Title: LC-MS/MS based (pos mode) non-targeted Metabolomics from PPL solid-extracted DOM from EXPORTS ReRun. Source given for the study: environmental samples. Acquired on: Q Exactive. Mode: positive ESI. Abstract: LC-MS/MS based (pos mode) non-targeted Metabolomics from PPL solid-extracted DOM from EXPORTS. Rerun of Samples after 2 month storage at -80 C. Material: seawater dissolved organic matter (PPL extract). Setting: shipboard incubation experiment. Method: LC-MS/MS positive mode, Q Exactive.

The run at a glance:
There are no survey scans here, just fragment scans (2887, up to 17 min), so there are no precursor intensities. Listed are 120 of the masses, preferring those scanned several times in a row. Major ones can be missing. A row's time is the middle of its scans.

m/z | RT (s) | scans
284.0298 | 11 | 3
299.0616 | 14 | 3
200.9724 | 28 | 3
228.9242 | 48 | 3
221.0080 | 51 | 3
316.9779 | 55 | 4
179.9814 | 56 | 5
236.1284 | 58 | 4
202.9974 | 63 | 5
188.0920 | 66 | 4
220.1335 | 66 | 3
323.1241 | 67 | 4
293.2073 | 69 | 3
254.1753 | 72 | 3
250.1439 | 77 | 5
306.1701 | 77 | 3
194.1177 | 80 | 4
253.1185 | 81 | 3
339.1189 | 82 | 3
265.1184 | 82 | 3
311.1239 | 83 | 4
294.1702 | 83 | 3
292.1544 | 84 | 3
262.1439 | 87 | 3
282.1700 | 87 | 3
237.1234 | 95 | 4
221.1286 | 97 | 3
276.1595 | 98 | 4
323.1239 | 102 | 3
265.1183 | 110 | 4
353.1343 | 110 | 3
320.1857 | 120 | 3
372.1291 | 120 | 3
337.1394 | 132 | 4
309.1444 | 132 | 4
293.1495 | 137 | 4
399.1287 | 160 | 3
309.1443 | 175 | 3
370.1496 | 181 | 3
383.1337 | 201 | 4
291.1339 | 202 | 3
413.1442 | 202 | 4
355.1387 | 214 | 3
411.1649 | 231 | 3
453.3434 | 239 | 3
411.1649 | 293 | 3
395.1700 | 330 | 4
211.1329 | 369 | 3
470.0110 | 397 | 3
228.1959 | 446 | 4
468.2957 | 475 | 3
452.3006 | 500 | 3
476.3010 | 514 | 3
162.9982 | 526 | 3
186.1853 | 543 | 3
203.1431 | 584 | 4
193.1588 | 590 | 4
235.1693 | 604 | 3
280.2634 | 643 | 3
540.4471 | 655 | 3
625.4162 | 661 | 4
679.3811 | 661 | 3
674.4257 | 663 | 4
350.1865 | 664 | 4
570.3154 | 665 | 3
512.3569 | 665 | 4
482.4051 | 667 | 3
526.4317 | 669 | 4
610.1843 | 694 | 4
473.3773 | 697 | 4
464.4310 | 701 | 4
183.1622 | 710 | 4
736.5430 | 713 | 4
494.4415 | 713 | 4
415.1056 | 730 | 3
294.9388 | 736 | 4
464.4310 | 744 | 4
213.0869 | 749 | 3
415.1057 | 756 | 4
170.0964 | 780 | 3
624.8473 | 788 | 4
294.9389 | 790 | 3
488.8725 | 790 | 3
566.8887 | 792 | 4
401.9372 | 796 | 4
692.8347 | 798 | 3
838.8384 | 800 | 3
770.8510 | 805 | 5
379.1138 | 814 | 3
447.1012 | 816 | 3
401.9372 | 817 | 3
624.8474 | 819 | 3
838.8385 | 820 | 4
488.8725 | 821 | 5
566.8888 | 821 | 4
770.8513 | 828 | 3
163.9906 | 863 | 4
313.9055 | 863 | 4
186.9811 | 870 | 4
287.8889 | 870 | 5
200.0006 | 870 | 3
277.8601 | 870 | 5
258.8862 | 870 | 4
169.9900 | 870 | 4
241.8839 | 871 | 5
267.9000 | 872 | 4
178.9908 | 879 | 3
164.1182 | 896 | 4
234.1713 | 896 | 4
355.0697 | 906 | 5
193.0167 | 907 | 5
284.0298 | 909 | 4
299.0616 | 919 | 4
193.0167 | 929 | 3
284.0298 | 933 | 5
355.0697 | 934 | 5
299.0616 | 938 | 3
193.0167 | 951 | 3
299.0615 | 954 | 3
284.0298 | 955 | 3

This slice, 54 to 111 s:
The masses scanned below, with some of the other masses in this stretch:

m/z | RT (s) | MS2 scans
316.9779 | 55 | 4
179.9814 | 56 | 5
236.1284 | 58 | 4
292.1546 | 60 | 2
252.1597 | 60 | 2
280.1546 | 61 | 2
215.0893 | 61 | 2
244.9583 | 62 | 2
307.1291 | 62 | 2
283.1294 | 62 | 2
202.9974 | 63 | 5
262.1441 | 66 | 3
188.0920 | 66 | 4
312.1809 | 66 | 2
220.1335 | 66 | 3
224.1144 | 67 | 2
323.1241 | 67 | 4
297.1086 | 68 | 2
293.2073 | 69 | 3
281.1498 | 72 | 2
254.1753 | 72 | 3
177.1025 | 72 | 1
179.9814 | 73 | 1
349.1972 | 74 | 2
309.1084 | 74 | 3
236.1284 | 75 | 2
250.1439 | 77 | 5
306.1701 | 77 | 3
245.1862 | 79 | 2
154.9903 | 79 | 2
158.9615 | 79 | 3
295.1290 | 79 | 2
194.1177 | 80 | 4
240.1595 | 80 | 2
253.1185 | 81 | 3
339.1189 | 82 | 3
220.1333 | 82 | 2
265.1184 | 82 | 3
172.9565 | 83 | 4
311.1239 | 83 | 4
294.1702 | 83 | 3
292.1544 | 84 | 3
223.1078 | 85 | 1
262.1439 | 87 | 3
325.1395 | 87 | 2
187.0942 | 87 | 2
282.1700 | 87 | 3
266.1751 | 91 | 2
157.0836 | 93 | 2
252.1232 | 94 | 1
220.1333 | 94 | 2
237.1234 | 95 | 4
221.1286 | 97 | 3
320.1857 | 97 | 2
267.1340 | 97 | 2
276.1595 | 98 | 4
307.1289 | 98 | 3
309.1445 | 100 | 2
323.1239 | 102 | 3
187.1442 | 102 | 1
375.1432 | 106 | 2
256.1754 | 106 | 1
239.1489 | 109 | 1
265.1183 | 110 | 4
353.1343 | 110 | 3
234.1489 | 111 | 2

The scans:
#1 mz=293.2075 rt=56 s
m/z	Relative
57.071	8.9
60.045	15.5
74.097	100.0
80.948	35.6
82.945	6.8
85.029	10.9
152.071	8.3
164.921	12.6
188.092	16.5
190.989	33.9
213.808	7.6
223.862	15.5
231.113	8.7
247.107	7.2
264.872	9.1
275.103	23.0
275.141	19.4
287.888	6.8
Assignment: Small ions: 85.029 C4H5O2+, 74.097 C4H12N+, 60.045 C2H6NO+. No formula scored well. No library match.

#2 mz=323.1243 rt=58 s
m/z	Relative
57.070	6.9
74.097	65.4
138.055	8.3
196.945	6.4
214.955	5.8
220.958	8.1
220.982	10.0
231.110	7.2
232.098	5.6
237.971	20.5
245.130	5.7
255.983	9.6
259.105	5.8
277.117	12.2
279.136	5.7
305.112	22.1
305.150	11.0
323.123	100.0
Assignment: The ion is C15H19N2O6+. A better scan would help confirm this.

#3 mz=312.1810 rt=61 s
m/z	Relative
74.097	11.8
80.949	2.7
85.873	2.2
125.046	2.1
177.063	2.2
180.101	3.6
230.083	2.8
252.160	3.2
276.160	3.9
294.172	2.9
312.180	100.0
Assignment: Ion formula probably C16H26NO5+. A better scan would help confirm this.
Annotated peaks: 312.180 = C16H26NO5+ (precursor); 276.160 = C16H22NO3+ (2 H2O lost); 252.160 = C14H22NO3+ (C2H4O2 lost); 74.097 = C4H12N+

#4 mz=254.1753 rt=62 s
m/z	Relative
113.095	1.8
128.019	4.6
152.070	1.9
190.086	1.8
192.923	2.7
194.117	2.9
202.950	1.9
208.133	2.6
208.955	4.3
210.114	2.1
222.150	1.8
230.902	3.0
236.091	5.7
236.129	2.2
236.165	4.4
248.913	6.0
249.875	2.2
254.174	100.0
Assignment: The ion is C14H24NO3+. A better scan would help confirm this.

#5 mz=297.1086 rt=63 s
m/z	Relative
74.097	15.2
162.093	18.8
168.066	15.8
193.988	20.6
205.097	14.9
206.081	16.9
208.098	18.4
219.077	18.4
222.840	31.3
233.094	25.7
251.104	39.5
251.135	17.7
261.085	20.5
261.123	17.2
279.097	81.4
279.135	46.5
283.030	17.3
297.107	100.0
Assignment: The ion is C13H17N2O6+. A better scan would help confirm this.

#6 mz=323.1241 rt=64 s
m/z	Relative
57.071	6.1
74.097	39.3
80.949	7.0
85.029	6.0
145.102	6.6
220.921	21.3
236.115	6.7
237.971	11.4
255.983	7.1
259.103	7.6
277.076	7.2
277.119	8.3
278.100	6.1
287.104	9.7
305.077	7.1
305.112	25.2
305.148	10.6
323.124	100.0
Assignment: The ion is C15H19N2O6+. A better scan would help confirm this.

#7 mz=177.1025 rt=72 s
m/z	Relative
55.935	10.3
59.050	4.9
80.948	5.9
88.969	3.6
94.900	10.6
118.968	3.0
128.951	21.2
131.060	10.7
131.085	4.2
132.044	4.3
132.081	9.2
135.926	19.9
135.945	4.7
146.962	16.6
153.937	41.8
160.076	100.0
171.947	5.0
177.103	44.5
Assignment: Ion formula probably C10H13N2O+.

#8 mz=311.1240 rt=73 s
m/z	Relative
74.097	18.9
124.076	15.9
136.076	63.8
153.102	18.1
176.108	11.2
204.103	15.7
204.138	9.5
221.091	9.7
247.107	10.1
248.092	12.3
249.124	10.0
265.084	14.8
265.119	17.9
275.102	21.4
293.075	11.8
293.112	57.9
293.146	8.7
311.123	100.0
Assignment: Likely formula C14H18N2O6 ([M+H]+, ion C14H19N2O6+).
Annotated peaks: 311.123 = C14H19N2O6+ (precursor); 265.119 = C13H17N2O4+ (CH2O2 lost); 249.124 = C13H17N2O3+ (CH2O3 lost); 248.092 = C13H14NO4+ (CH5NO2 lost); 204.138 = C13H18NO+ (CHNO5 lost); 204.103 = C12H14NO2+ (C2H5NO4 lost); 176.108 = C11H14NO+ (C3H5NO5 lost); 153.102 = C8H13N2O+ (C6H6O5 lost); 136.076 = C8H10NO+ (C6H9NO5 lost); 124.076 = C7H10NO+ (C7H9NO5 lost); 74.097 = C4H12N+

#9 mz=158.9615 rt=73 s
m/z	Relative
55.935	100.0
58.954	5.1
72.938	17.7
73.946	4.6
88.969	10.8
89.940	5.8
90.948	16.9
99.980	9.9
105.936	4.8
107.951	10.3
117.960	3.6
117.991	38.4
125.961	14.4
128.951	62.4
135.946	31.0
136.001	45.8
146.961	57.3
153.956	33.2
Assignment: Likely salt cluster ion.

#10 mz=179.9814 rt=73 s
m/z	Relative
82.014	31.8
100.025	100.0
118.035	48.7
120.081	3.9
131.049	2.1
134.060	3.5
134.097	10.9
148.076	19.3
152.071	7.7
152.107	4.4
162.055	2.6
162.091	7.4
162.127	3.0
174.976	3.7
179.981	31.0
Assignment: Losses from the precursor: SO3 to 100.025. No formula scored well. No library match.

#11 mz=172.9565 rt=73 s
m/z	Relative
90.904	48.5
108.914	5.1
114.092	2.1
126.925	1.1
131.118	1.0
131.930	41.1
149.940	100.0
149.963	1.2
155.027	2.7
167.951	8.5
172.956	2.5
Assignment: Likely inorganic or metal-containing ion.

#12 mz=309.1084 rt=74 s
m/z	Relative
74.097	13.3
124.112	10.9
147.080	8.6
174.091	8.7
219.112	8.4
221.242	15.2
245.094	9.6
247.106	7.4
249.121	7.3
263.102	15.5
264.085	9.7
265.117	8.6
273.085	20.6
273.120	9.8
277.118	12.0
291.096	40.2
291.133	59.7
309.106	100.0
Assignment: Losses from the precursor: CH2O2 + H2O to 245.094. Small ions: 74.097 C4H12N+. No formula scored well. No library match.

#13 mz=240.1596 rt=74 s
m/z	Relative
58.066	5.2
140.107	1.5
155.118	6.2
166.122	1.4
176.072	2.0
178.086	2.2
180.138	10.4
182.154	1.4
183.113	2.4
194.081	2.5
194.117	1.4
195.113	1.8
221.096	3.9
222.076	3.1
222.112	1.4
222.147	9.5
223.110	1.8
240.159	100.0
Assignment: The ion is C13H22NO3+.

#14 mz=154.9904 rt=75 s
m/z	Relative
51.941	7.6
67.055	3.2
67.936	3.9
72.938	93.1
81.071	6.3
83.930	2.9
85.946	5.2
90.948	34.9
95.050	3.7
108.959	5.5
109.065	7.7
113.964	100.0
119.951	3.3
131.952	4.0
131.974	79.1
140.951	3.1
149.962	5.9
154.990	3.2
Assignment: Likely inorganic or metal-containing ion.

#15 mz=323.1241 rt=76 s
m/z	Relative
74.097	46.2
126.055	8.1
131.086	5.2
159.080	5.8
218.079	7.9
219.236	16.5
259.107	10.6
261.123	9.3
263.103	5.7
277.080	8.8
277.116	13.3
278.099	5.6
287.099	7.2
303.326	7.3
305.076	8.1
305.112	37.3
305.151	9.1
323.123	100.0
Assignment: The ion is C15H19N2O6+.

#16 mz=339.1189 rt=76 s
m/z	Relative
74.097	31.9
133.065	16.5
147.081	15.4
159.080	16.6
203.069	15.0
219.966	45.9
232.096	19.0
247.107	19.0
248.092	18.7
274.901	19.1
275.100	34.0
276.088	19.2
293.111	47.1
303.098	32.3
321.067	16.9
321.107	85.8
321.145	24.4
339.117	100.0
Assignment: Losses from the precursor: 2 H2O to 303.098. Small ions: 74.097 C4H12N+. No formula scored well. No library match.

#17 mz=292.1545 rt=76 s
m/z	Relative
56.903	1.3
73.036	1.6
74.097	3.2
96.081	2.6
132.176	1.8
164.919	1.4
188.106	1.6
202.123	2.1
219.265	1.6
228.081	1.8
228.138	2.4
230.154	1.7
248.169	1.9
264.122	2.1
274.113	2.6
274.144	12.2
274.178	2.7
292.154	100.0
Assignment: Ion formula probably C16H22NO4+.
Annotated peaks: 292.154 = C16H22NO4+ (precursor); 274.144 = C16H20NO3+ (H2O lost); 230.154 = C15H20NO+ (CH2O3 lost); 228.138 = C15H18NO+ (CH2O2 + H2O lost); 202.123 = C13H16NO+ (C3H6O3 lost); 96.081 = C6H10N+ (C10H12O4 lost); 74.097 = C4H12N+

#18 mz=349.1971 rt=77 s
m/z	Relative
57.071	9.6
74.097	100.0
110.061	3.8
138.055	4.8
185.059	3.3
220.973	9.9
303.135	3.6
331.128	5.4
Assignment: Small ions: 74.097 C4H12N+. Tentative formulas, best first: C15H29N2O7+, score 0.46. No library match.

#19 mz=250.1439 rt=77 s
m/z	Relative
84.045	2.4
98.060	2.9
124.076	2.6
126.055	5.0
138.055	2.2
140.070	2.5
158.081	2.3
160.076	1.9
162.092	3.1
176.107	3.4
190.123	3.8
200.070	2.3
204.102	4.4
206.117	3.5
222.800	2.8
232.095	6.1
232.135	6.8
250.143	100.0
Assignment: The ion is C14H20NO3+.
Annotated peaks: 250.143 = C14H20NO3+ (precursor); 206.117 = C12H16NO2+ (C2H4O lost); 204.102 = C12H14NO2+ (C2H6O lost); 190.123 = C12H16NO+ (C2H4O2 lost); 176.107 = C11H14NO+ (C3H6O2 lost); 162.092 = C10H12NO+ (C4H8O2 lost); 160.076 = C10H10NO+ (C4H10O2 lost); 158.081 = C7H12NO3+ (C7H8 lost); 140.070 = C7H10NO2+ (C7H10O lost); 138.055 = C7H8NO2+ (C7H12O lost); 126.055 = C6H8NO2+ (C8H12O lost); 124.076 = C7H10NO+ (C7H10O2 lost); 98.060 = C5H8NO+ (C9H12O2 lost); 84.045 = C4H6NO+ (C10H14O2 lost)

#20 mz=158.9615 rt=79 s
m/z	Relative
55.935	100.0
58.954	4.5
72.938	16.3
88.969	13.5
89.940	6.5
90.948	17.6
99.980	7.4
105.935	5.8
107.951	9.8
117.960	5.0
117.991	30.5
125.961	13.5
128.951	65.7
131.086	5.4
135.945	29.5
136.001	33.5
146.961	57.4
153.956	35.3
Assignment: Likely salt cluster ion.

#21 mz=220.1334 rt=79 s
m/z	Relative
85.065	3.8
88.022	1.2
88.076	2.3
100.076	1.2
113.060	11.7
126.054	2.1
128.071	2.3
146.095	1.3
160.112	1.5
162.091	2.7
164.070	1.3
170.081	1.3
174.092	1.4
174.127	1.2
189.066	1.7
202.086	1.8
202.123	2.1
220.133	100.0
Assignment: Likely formula C13H17NO2 ([M+H]+, ion C13H18NO2+).
Ranked candidates for C13H17NO2 [M+H]+: N-benzyl-5-oxohexanamide, CC(=O)CCCC(=O)NCc1ccccc1, p=0.08; N-(4-methylphenyl)-5-oxohexanamide, CC(=O)CCCC(=O)Nc1ccc(C)cc1, p=0.08; none of these, p=0.84
Annotated peaks: 220.133 = C13H18NO2+ (precursor); 202.123 = C13H16NO+ (H2O lost); 174.127 = C12H16N+ (CH2O2 lost); 174.092 = C11H12NO+ (C2H6O lost); 160.112 = C11H14N+ (C2H4O2 lost); 128.071 = C6H10NO2+ (C7H8 lost); 126.054 = C6H8NO2+ (C7H10 lost); 113.060 = C6H9O2+ (C7H9N lost); 100.076 = C5H10NO+ (C8H8O lost); 88.076 = C4H10NO+ (C9H8O lost); 85.065 = C5H9O+ (C8H9NO lost)

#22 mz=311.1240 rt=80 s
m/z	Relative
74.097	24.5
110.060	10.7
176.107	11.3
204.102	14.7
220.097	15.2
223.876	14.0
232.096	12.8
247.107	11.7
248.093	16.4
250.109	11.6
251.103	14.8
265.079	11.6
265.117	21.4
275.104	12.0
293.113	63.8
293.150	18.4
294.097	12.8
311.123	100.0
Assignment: Losses from the precursor: NH3 to 294.097, 2 H2O to 275.104, C2H4O2 to 251.103. Small ions: 110.060 C6H8NO+, 74.097 C4H12N+. No formula scored well. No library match.

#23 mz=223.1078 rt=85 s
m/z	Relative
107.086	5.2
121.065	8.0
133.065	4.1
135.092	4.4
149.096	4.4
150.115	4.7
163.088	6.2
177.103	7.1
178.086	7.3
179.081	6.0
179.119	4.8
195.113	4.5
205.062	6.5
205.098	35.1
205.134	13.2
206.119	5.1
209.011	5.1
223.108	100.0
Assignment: The ion is C11H15N2O3+.
Annotated peaks: 223.108 = C11H15N2O3+ (precursor); 205.098 = C11H13N2O2+ (H2O lost); 195.113 = C10H15N2O2+ (CO lost); 179.119 = C10H15N2O+ (CO2 lost); 179.081 = C9H11N2O2+ (C2H4O lost); 177.103 = C10H13N2O+ (CH2O2 lost); 163.088 = C9H11N2O+ (C2H4O2 lost); 150.115 = C9H14N2+•; 149.096 = C10H13O+ (CH2N2O2 lost); 135.092 = C8H11N2+ (C3H4O3 lost); 133.065 = C9H9O+ (C2H6N2O2 lost); 121.065 = C8H9O+ (C3H6N2O2 lost); 107.086 = C8H11+ (C3H4N2O3 lost)

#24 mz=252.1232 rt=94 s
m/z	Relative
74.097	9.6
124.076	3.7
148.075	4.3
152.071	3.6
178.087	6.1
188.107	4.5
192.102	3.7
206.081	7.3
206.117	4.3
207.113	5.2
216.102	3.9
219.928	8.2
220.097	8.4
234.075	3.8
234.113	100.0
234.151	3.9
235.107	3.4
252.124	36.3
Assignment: Likely formula C13H17NO4 ([M+H]+, ion C13H18NO4+).
Annotated peaks: 252.124 = C13H18NO4+ (precursor); 234.113 = C13H16NO3+ (H2O lost); 220.097 = C12H14NO3+ (CH4O lost); 206.081 = C11H12NO3+ (C2H6O lost); 188.107 = C12H14NO+ (CH2O2 + H2O lost); 178.087 = C10H12NO2+ (C3H6O2 lost); 148.075 = C9H10NO+ (C4H8O3 lost); 74.097 = C4H12N+ (C9H6O4 lost)

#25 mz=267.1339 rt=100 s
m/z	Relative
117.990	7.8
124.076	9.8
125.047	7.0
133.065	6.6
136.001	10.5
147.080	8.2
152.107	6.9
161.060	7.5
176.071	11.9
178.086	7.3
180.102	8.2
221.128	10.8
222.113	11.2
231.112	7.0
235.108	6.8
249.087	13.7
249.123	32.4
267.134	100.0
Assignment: The ion is C13H19N2O4+.
Annotated peaks: 267.134 = C13H19N2O4+ (precursor); 249.123 = C13H17N2O3+ (H2O lost); 235.108 = C12H15N2O3+ (CH4O lost); 222.113 = C12H16NO3+ (CH3NO lost); 180.102 = C10H14NO2+ (C3H5NO2 lost); 178.086 = C10H12NO2+ (C3H7NO2 lost); 176.071 = C10H10NO2+ (C3H9NO2 lost); 161.060 = C10H9O2+ (C3H10N2O2 lost); 152.107 = C9H14NO+ (C4H5NO3 lost); 147.080 = C10H11O+ (C3H8N2O3 lost); 133.065 = C9H9O+ (C4H10N2O3 lost); 125.047 = C6H7NO2+•; 124.076 = C7H10NO+ (C6H9NO3 lost)

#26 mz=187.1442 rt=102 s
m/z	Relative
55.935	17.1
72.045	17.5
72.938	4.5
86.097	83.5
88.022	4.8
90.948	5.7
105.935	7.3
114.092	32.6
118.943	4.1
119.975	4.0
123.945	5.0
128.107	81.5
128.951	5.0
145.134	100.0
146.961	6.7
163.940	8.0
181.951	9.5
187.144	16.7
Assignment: [M+H]+ of N-(5-acetamidopentyl)acetamide (C9H18N2O2); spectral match. CC(=O)NCCCCCNC(C)=O. Compound class: Carboxylic acids and derivatives.
Annotated peaks: 187.144 = C9H19N2O2+ (precursor); 145.134 = C7H17N2O+ (C2H2O lost); 128.107 = C7H14NO+ (C2H5NO lost); 114.092 = C6H12NO+ (C3H7NO lost); 86.097 = C5H12N+ (C4H7NO2 lost); 72.045 = C3H6NO+ (C6H13NO lost)

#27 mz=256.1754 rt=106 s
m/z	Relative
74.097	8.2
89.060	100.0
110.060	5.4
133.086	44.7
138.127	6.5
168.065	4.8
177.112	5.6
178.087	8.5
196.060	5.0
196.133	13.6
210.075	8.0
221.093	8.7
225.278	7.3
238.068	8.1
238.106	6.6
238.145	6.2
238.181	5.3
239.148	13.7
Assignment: [M+NH4]+ of C10H22O6; best candidate, uncertain: pentaethylene glycol, OCCOCCOCCOCCOCCO. Class: Organooxygen compounds.
Ranked candidates for C10H22O6 [M+NH4]+: pentaethylene glycol, OCCOCCOCCOCCOCCO, p=0.57; none of these, p=0.43
Annotated peaks: 177.112 = C8H17O4+; 133.086 = C6H13O3+; 89.060 = C4H9O2+

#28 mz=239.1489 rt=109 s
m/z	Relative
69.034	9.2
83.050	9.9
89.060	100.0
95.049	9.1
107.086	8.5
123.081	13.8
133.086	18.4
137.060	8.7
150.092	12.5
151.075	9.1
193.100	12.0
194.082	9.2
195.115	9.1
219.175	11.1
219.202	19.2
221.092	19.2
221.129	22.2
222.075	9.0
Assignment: Appears at about the same time as scan 27, and the two masses fit one molecule, C10H22O6, as [M+NH4]+ there and [M+H]+ here. Going by this scan only: Tentative formulas, best first: C10H23O6+, score 0.54. The first would be C10H22O6 as [M+H]+. If C10H23O6+: peaks explained: 137.060 C8H9O2+, 133.086 C6H13O3+, 123.081 C8H11O+, 107.086 C8H11+, 95.049 C6H7O+, 89.060 C4H9O2+, 83.050 C5H7O+, 69.034 C4H5O+. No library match.

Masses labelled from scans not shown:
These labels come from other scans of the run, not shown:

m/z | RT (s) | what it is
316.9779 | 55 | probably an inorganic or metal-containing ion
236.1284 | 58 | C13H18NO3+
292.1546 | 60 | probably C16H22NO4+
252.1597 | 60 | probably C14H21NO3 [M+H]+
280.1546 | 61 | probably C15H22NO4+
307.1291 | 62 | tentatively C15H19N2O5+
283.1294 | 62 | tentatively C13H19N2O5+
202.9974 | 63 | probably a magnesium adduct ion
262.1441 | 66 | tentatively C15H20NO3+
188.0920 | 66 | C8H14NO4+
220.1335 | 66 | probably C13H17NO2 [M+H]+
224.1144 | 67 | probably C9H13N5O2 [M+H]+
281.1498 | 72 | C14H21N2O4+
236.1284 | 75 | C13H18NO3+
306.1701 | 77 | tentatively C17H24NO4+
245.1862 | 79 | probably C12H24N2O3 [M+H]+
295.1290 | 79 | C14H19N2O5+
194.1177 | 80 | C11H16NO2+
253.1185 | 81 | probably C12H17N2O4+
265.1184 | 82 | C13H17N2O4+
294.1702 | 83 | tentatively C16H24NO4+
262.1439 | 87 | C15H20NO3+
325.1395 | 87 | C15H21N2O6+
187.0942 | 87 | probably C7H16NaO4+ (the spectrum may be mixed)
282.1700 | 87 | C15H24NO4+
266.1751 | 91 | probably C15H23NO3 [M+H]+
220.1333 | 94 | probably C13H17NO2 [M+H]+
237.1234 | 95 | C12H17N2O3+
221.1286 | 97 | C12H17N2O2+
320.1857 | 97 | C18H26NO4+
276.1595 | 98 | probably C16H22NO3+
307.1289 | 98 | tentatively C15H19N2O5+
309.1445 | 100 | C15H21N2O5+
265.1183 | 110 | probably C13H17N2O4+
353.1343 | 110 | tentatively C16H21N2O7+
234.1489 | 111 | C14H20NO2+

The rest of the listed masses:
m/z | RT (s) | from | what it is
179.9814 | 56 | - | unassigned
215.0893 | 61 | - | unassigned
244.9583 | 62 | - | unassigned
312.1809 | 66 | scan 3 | tentatively C16H26NO5+
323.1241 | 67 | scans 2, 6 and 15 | probably C15H19N2O6+
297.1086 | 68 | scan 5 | probably C13H17N2O6+
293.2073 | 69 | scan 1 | unassigned
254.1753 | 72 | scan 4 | probably C14H24NO3+
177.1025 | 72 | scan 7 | tentatively C10H13N2O+
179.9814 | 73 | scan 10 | unassigned
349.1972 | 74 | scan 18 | unassigned
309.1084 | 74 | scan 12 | unassigned
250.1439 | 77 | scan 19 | C14H20NO3+
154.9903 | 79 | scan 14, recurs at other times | probably an inorganic or metal-containing ion (perhaps background, or a peak's tail)
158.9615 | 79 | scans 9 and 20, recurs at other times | probably a salt cluster ion (perhaps background, or a peak's tail)
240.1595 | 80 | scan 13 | probably C13H22NO3+
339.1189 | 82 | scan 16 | unassigned
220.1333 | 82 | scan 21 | probably C13H17NO2 [M+H]+
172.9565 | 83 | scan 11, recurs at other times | probably an inorganic or metal-containing ion (perhaps background, or a peak's tail)
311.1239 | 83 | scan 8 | probably C14H18N2O6 [M+H]+
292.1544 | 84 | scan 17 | tentatively C16H22NO4+
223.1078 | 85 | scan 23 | C11H15N2O3+
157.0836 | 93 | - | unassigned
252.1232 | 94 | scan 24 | probably C13H17NO4 [M+H]+
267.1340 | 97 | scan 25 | C13H19N2O4+
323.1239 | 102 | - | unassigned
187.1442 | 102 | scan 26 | putatively N-(5-acetamidopentyl)acetamide, C9H18N2O2 [M+H]+
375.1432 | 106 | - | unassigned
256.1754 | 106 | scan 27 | tentatively pentaethylene glycol, C10H22O6 [M+NH4]+, usually a lab contaminant
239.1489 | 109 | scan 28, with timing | probably [M+H]+ of the molecule that gives 256.1754 (tentatively pentaethylene glycol), usually a lab contaminant

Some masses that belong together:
- At 106 s, 2 masses probably come from one molecule, tentatively pentaethylene glycol (C10H22O6), usually a lab contaminant: 256.1754 [M+NH4]+ and 239.1489 [M+H]+.